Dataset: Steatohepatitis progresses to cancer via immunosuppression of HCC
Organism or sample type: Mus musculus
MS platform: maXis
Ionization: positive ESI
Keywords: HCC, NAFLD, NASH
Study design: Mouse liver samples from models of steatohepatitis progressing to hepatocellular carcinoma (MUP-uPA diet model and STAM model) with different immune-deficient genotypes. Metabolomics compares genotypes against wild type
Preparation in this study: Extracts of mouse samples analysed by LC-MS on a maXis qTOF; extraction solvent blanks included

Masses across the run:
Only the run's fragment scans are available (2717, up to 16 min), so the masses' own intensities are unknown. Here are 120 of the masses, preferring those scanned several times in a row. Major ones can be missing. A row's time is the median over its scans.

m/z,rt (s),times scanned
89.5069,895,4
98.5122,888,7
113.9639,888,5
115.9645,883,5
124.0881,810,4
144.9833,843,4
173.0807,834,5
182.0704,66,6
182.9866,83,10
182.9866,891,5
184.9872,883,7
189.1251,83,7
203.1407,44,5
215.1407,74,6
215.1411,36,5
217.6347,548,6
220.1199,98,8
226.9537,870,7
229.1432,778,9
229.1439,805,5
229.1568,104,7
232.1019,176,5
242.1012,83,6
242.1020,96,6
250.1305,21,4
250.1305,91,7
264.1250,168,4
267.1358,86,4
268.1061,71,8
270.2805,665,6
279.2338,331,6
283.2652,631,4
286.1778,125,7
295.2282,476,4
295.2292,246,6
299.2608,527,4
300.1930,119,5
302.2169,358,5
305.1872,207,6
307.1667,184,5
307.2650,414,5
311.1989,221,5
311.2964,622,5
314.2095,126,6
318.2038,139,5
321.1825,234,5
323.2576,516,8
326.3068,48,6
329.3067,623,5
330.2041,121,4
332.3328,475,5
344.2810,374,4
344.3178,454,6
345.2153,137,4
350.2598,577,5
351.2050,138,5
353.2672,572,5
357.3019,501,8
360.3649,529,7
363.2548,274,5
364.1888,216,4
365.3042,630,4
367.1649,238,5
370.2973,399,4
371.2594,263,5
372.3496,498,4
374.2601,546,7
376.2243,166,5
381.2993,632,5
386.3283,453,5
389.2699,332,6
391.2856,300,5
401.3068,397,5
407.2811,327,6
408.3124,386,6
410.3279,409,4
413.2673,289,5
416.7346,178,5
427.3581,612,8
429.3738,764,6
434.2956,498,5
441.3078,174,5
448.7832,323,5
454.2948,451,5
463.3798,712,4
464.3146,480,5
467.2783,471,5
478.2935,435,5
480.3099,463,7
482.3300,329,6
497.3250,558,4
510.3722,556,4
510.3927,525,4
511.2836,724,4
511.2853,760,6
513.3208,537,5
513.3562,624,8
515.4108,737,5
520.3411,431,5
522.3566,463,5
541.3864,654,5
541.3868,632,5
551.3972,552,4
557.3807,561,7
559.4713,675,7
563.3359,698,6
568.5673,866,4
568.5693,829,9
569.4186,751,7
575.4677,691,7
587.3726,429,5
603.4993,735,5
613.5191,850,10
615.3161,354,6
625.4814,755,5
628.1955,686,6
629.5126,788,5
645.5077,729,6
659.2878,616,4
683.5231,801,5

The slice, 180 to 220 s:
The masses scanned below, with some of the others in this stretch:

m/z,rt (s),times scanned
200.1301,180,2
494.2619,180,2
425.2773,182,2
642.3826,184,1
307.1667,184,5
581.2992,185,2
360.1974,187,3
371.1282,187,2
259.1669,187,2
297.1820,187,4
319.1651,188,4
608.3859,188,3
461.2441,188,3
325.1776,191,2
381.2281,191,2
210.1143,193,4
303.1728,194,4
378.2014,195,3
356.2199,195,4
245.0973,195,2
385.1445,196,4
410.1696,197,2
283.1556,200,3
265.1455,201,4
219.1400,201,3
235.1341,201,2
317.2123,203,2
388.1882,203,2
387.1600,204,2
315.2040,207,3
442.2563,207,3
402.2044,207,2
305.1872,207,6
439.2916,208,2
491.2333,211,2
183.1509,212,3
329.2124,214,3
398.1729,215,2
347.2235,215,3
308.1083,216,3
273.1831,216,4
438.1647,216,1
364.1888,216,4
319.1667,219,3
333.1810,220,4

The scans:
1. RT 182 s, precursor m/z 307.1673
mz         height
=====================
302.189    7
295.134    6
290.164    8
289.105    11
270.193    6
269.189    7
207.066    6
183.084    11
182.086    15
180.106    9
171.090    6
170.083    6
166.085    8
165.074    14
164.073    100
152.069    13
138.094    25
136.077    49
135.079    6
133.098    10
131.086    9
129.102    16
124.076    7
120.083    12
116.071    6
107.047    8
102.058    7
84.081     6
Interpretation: Best ion formula, uncertain: C16H23N2O4+. A better scan would help confirm this. Confidence 0.78.
Fragment ions: 84.081 C5H10N+ | 107.047 C2H7N2O3+ | 116.071 C5H10NO2+ | 124.076 C7H10NO+ | 129.102 C6H13N2O+ | 131.086 C10H11+ | 133.098 C5H13N2O2+ | 136.077 C8H10NO+ | 164.073 C9H10NO2+ | 170.083 C8H12NO3+ | 207.066 C11H11O4+

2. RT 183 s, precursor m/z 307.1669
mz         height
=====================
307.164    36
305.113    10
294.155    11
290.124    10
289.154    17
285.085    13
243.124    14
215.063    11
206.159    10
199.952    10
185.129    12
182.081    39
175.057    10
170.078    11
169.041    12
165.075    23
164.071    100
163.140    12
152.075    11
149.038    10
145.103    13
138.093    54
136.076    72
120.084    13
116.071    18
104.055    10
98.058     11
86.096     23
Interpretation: Best ion formula, uncertain: C16H23N2O4+. Confidence 0.62.
Fragment ions: 86.096 C5H12N+ | 116.071 C5H10NO2+ | 136.076 C8H10NO+ | 138.093 C8H12NO+ | 145.103 C11H13+ | 164.071 C9H10NO2+ | 182.081 C9H12NO3+ | 185.129 C9H17N2O2+ | 289.154 C16H21N2O3+ (loss of H2O) | 307.164 C16H23N2O4+ (precursor)

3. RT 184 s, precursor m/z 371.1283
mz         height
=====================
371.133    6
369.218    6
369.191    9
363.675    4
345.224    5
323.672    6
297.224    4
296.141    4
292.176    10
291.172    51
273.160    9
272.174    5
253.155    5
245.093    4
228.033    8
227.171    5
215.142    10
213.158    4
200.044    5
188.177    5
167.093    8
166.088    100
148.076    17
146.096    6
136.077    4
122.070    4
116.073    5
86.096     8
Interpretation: Neutral losses: SO3 to 291.172. By mass alone: 116.073 C5H10NO2+, 86.096 C5H12N+. Tentative formulas, best first: C16H23N2O6S+ 0.09. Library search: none.

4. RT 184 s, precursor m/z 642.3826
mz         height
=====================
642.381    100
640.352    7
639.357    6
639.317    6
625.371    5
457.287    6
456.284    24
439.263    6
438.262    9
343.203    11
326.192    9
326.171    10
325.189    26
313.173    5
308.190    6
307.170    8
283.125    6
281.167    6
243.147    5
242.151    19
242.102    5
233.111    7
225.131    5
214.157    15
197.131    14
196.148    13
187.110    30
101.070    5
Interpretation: Ion C29H52N7O9+, likely [M+H]+ of C29H51N7O9; structure open. A better scan would help confirm this. Confidence 0.87.
Fragment ions: 187.110 C8H15N2O3+ | 197.131 C10H17N2O2+ | 214.157 C10H20N3O2+ | 242.151 C11H20N3O3+ | 243.147 C10H19N4O3+ | 281.167 C18H21N2O+ | 343.203 C20H27N2O3+ | 439.263 C26H35N2O4+ | 642.381 C29H52N7O9+ (precursor)

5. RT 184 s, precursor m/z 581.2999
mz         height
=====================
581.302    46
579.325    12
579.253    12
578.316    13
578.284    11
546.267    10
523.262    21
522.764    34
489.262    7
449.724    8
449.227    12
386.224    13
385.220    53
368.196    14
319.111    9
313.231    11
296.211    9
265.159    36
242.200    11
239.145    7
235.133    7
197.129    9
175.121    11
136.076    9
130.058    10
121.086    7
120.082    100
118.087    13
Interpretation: Neutral losses: H2O + NH3 to 546.267. By mass alone: 120.082 C8H10N+, 118.087 C5H12NO2+. Possible markers: 120.082 (phenylalanine immonium). Formula: undetermined. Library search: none.

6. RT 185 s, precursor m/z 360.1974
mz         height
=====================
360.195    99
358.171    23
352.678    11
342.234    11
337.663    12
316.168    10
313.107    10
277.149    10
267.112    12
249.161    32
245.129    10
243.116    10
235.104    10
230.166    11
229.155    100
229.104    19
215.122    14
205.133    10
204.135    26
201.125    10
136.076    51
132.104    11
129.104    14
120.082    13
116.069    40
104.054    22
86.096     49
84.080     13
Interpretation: Best ion formula, uncertain: C16H30N3O4S+. A better scan would help confirm this. Confidence 0.73.
Structure candidates for C16H29N3O4S [M+H]+, most likely first: Met-Pro-Ile, CCC(C)C(NC(=O)C1CCCN1C(=O)C(N)CCSC)C(=O)O (0.24) | Met-Pro-Leu, CSCCC(N)C(=O)N1CCCC1C(=O)NC(CC(C)C)C(=O)O (0.05) | none of these (0.71)
Fragment ions: 84.080 C5H10N+ | 86.096 C5H12N+ | 104.054 C4H10NS+ | 120.082 C8H10N+ | 129.104 C6H13N2O+ | 132.104 C6H14NO2+ | 136.076 C8H10NO+ | 201.125 C9H17N2O3+ | 204.135 C8H18N3O3+ | 205.133 C12H17N2O+ | 215.122 C10H19N2OS+ | 229.104 C15H17S+ | 229.155 C11H21N2O3+ | 230.166 C14H20N3+ | 243.116 C11H19N2O2S+ | 245.129 C14H17N2O2+ | 249.161 C14H21N2O2+ | 277.149 C13H25O4S+ (loss of C3H5N3) | 360.195 C16H30N3O4S+ (precursor)

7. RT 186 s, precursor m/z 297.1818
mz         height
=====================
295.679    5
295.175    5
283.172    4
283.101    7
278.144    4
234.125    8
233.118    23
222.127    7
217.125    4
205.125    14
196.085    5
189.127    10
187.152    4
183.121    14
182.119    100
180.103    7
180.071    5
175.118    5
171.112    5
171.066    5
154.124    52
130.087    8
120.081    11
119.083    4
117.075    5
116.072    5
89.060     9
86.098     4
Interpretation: Ion C15H25N2O4+, likely [M+H]+ of C15H24N2O4; structure open. A better scan would help confirm this. Confidence 0.77.
Fragment ions: 86.098 C5H12N+ | 116.072 C5H10NO2+ | 119.083 C4H11N2O2+ | 120.081 C8H10N+ | 130.087 C6H12NO2+ | 154.124 C9H16NO+ | 171.066 C8H11O4+ | 180.103 C10H14NO2+ | 182.119 C10H16NO2+ | 189.127 C13H17O+ | 205.125 C13H17O2+ (loss of C2H8N2O2) | 217.125 C14H17O2+ | 233.118 C14H17O3+

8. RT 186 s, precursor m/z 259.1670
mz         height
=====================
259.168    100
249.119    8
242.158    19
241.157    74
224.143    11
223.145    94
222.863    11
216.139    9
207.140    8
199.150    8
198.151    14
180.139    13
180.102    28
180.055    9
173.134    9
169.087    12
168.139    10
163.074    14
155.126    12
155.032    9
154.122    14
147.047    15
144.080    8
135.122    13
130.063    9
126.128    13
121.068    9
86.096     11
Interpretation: Best ion formula, uncertain: C12H23N2O4+. Confidence 0.57.
Fragment ions: 86.096 C5H12N+ | 126.128 C8H16N+ | 168.139 C10H18NO+ (loss of C2H5NO3) | 169.087 C9H13O3+ (loss of C3H10N2O) | 180.102 C10H14NO2+ | 180.139 C11H18NO+ (loss of CH5NO3) | 198.151 C11H20NO2+ (loss of CH3NO2) | 223.145 C12H19N2O2+ (loss of 2 H2O) | 241.157 C12H21N2O3+ (loss of H2O) | 259.168 C12H23N2O4+ (precursor)

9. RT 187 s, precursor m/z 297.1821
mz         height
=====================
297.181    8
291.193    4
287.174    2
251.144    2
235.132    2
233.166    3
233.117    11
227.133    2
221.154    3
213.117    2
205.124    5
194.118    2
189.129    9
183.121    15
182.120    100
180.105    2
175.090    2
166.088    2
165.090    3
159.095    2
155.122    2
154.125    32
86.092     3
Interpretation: Ion C15H25N2O4+, likely [M+H]+ of C15H24N2O4; structure open. Confidence 0.71.
Fragment ions: 154.125 C9H16NO+ | 182.120 C10H16NO2+ | 189.129 C13H17O+ | 205.124 C13H17O2+ (loss of C2H8N2O2) | 233.117 C14H17O3+ | 297.181 C15H25N2O4+ (precursor)

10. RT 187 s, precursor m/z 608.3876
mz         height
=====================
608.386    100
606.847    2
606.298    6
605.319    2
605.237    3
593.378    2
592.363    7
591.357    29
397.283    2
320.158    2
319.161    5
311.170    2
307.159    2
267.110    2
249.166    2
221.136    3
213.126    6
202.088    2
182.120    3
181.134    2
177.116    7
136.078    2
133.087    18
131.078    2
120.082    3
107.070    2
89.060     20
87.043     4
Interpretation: Best ion formula, uncertain: C26H58NO14+. Confidence 0.86.
Fragment ions: 89.060 C4H9O2+ | 107.070 C4H11O3+ | 133.087 C6H13O3+ | 202.088 C12H12NO2+ | 221.136 C17H17+ | 249.166 C19H21+ | 267.110 C10H19O8+ | 311.170 C13H27O8+ | 397.283 C19H41O8+ | 591.357 C26H55O14+ (loss of NH3) | 608.386 C26H58NO14+ (precursor)

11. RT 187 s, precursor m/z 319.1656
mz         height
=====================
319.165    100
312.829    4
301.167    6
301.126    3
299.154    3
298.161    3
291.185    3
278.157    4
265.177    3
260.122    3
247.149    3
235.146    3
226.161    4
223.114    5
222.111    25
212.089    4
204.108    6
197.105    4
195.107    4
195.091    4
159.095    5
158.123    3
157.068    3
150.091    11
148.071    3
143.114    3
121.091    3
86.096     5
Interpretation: Elutes with scan 7, and the two masses fit one molecule, C15H24N2O4, as [M+H]+ there and [M+Na]+ here. Going by this scan only: Best ion formula, uncertain: C17H23N2O4+. A better scan would help confirm this.

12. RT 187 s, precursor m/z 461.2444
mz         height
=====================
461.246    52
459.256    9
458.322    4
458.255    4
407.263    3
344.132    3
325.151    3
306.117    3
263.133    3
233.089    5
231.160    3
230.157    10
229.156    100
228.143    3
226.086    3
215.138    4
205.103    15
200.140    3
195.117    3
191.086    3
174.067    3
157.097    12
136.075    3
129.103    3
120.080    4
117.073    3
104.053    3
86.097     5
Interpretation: Ion C20H37N4O6S+, likely [M+H]+ of C20H36N4O6S; structure open. Confidence 0.86. Class: Carboxylic acids and derivatives.
Structure candidates for C20H36N4O6S [M+H]+, most likely first: CCC(C)C(NC(=O)C1CCCN1C(=O)C(CCSC)NC(=O)C(N)C(C)O)C(=O)O (in silico) (0.08) | CSCCC(NC(=O)C(N)C(C)O)C(=O)N1CCCC1C(=O)NC(CC(C)C)C(=O)O (in silico) (0.03) | none of these (0.89)
Fragment ions: 86.097 C5H12N+ | 120.080 C8H10N+ | 157.097 C7H13N2O2+ | 215.138 C10H19N2O3+ | 229.156 C11H21N2O3+ | 461.246 C20H37N4O6S+ (precursor)

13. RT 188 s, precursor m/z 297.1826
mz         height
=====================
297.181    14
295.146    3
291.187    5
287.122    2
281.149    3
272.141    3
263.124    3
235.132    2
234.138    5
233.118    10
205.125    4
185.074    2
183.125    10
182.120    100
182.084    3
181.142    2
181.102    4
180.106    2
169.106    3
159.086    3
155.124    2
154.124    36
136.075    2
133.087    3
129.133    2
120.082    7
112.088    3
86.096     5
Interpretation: Ion C15H25N2O4+, likely [M+H]+ of C15H24N2O4; structure open. Confidence 0.71.
Fragment ions: 86.096 C5H12N+ | 120.082 C8H10N+ | 154.124 C9H16NO+ | 181.102 C14H13+ | 182.120 C10H16NO2+ | 205.125 C13H17O2+ (loss of C2H8N2O2) | 233.118 C14H17O3+ | 297.181 C15H25N2O4+ (precursor)

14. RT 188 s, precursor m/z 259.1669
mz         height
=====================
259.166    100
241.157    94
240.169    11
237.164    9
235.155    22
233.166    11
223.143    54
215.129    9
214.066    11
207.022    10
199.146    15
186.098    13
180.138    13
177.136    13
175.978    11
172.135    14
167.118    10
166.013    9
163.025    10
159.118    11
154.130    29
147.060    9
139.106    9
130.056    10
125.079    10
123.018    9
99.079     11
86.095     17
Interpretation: Neutral losses: H2O to 241.157, C2H4O2 to 199.146. Formula: undetermined. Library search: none.

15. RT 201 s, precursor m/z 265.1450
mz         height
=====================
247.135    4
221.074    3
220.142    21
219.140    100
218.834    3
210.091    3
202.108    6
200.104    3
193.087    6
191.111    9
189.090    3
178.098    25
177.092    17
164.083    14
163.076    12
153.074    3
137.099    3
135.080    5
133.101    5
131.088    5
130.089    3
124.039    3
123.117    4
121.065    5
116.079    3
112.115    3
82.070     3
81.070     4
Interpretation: Ion formula C15H21O4+; adduct and structure open. Confidence 1.00.
Fragment ions: 121.065 C8H9O+ | 131.088 C10H11+ | 133.101 C10H13+ | 135.080 C9H11O+ | 163.076 C10H11O2+ | 177.092 C11H13O2+ (loss of C4H8O2) | 193.087 C11H13O3+ (loss of C4H8O) | 219.140 C14H19O2+ (loss of CH2O2)

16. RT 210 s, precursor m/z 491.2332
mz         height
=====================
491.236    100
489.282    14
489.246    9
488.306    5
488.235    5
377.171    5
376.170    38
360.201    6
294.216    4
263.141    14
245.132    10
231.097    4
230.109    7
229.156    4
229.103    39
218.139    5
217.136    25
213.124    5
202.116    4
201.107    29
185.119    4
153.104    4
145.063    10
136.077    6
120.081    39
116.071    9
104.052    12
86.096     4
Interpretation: Ion C24H35N4O5S+, likely [M+H]+ of C24H34N4O5S; structure open. Confidence 0.90. Class: Polypeptides.
Structure candidates for C24H34N4O5S [M+H]+, most likely first: CSCCC(N)C(=O)N1CCCC1C(=O)NC(Cc1ccccc1)C(=O)N1CCCC1C(=O)O (in silico) (0.22) | none of these (0.78)
Fragment ions: 86.096 C5H12N+ | 104.052 C7H6N+ | 116.071 C5H10NO2+ | 120.081 C8H10N+ | 136.077 C8H10NO+ | 145.063 C5H9N2O3+ | 153.104 C8H13N2O+ | 185.119 C10H17O3+ | 201.107 C9H17N2OS+ | 213.124 C10H17N2O3+ | 217.136 C13H17N2O+ | 229.156 C11H21N2O3+ | 263.141 C14H19N2O3+ | 360.201 C21H30NO2S+ | 491.236 C24H35N4O5S+ (precursor)

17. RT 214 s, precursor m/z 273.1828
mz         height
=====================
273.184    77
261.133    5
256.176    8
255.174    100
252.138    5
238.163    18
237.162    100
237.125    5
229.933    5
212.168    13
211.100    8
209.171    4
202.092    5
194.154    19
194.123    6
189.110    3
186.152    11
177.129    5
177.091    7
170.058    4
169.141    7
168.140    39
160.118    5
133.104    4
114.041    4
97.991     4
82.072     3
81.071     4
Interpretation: Ion C13H25N2O4+, likely [M+H]+ of C13H24N2O4; structure open. Confidence 0.84. Class: Fatty Acyls.
Fragment ions: 81.071 C6H9+ | 168.140 C10H18NO+ | 177.091 C11H13O2+ | 177.129 C12H17O+ | 194.154 C12H20NO+ (loss of CH5NO3) | 212.168 C12H22NO2+ (loss of CH3NO2) | 237.162 C13H21N2O2+ (loss of 2 H2O) | 255.174 C13H23N2O3+ (loss of H2O) | 273.184 C13H25N2O4+ (precursor)

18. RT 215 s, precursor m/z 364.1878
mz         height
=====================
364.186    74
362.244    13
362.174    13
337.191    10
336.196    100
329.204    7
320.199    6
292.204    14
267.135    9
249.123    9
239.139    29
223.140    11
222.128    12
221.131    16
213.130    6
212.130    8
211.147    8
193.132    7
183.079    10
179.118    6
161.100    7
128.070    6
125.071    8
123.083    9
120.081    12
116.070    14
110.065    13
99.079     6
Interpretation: Ion formula C18H26N3O5+; adduct and structure open. A better scan would help confirm this. Confidence 0.90.
Fragment ions: 116.070 C5H10NO2+ | 120.081 C8H10N+ | 123.083 C8H11O+ | 125.071 C6H9N2O+ | 179.118 C10H15N2O+ | 211.147 C11H19N2O2+ | 212.130 C11H18NO3+ | 213.130 C15H17O+ | 221.131 C12H17N2O2+ | 222.128 C16H16N+ | 239.139 C12H19N2O3+ | 249.123 C13H17N2O3+ | 267.135 C13H19N2O4+ (loss of C5H7NO) | 292.204 C16H26N3O2+ (loss of C2O3) | 320.199 C17H26N3O3+ (loss of CO2) | 336.196 C17H26N3O4+ (loss of CO) | 364.186 C18H26N3O5+ (precursor)

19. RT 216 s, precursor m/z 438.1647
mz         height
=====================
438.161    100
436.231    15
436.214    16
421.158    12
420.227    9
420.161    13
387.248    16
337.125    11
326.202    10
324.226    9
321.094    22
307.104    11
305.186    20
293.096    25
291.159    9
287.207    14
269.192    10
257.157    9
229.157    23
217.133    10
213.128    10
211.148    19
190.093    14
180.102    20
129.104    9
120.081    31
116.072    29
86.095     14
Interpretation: By mass alone: 129.104 C6H13N2O+, 116.072 C5H10NO2+. Formula: undetermined. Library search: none.

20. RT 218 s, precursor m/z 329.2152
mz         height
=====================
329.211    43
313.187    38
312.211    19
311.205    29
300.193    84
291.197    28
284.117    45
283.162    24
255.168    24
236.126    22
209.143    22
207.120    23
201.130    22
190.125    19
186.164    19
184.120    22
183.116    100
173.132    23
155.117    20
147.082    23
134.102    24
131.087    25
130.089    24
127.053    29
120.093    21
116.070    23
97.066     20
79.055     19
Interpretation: Best ion formula, uncertain: C21H29O3+. A better scan would help confirm this.

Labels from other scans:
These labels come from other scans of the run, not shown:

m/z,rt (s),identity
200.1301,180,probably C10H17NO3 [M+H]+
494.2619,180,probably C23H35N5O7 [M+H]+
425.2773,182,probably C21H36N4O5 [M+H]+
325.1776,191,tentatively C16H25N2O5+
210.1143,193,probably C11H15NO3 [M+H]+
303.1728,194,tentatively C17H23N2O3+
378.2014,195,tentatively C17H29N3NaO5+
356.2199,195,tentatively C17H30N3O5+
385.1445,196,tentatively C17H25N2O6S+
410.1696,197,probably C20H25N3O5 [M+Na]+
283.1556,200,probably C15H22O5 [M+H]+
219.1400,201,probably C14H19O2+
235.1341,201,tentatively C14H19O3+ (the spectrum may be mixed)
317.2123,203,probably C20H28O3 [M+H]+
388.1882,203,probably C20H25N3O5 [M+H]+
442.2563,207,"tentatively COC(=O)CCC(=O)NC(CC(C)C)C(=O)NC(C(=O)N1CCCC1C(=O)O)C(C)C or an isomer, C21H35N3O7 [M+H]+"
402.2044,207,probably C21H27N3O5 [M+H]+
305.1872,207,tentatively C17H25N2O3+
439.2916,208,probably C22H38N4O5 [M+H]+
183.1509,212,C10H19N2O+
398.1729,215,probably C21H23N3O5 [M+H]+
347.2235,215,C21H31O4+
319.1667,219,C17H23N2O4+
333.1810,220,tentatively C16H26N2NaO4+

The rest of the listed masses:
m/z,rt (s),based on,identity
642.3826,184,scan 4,probably C29H51N7O9 [M+H]+
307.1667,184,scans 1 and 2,tentatively C16H23N2O4+
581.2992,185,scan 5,unassigned
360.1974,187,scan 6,tentatively C16H30N3O4S+
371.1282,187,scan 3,unassigned
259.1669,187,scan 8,tentatively C12H23N2O4+
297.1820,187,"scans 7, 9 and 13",probably C15H24N2O4 [M+H]+
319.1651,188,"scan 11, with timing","tentatively C17H23N2O4+, though it may just be [M+Na]+ of the molecule that gives 297.1820 (C15H24N2O4)"
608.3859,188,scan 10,tentatively C26H58NO14+
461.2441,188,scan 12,probably C20H36N4O6S [M+H]+
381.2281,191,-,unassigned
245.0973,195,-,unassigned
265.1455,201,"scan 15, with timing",probably [M+H-H2O]+ of the molecule that gives 283.1556 (C15H22O5)
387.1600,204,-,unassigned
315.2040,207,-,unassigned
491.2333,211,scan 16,probably C24H34N4O5S [M+H]+
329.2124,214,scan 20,tentatively C21H29O3+
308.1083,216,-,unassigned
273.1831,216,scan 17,probably C13H24N2O4 [M+H]+
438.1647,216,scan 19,unassigned
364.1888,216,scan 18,probably C18H26N3O5+

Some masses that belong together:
- At 200 s, 2 masses probably come from one molecule, C15H22O5: 283.1556 [M+H]+ and 265.1455 [M+H-H2O]+.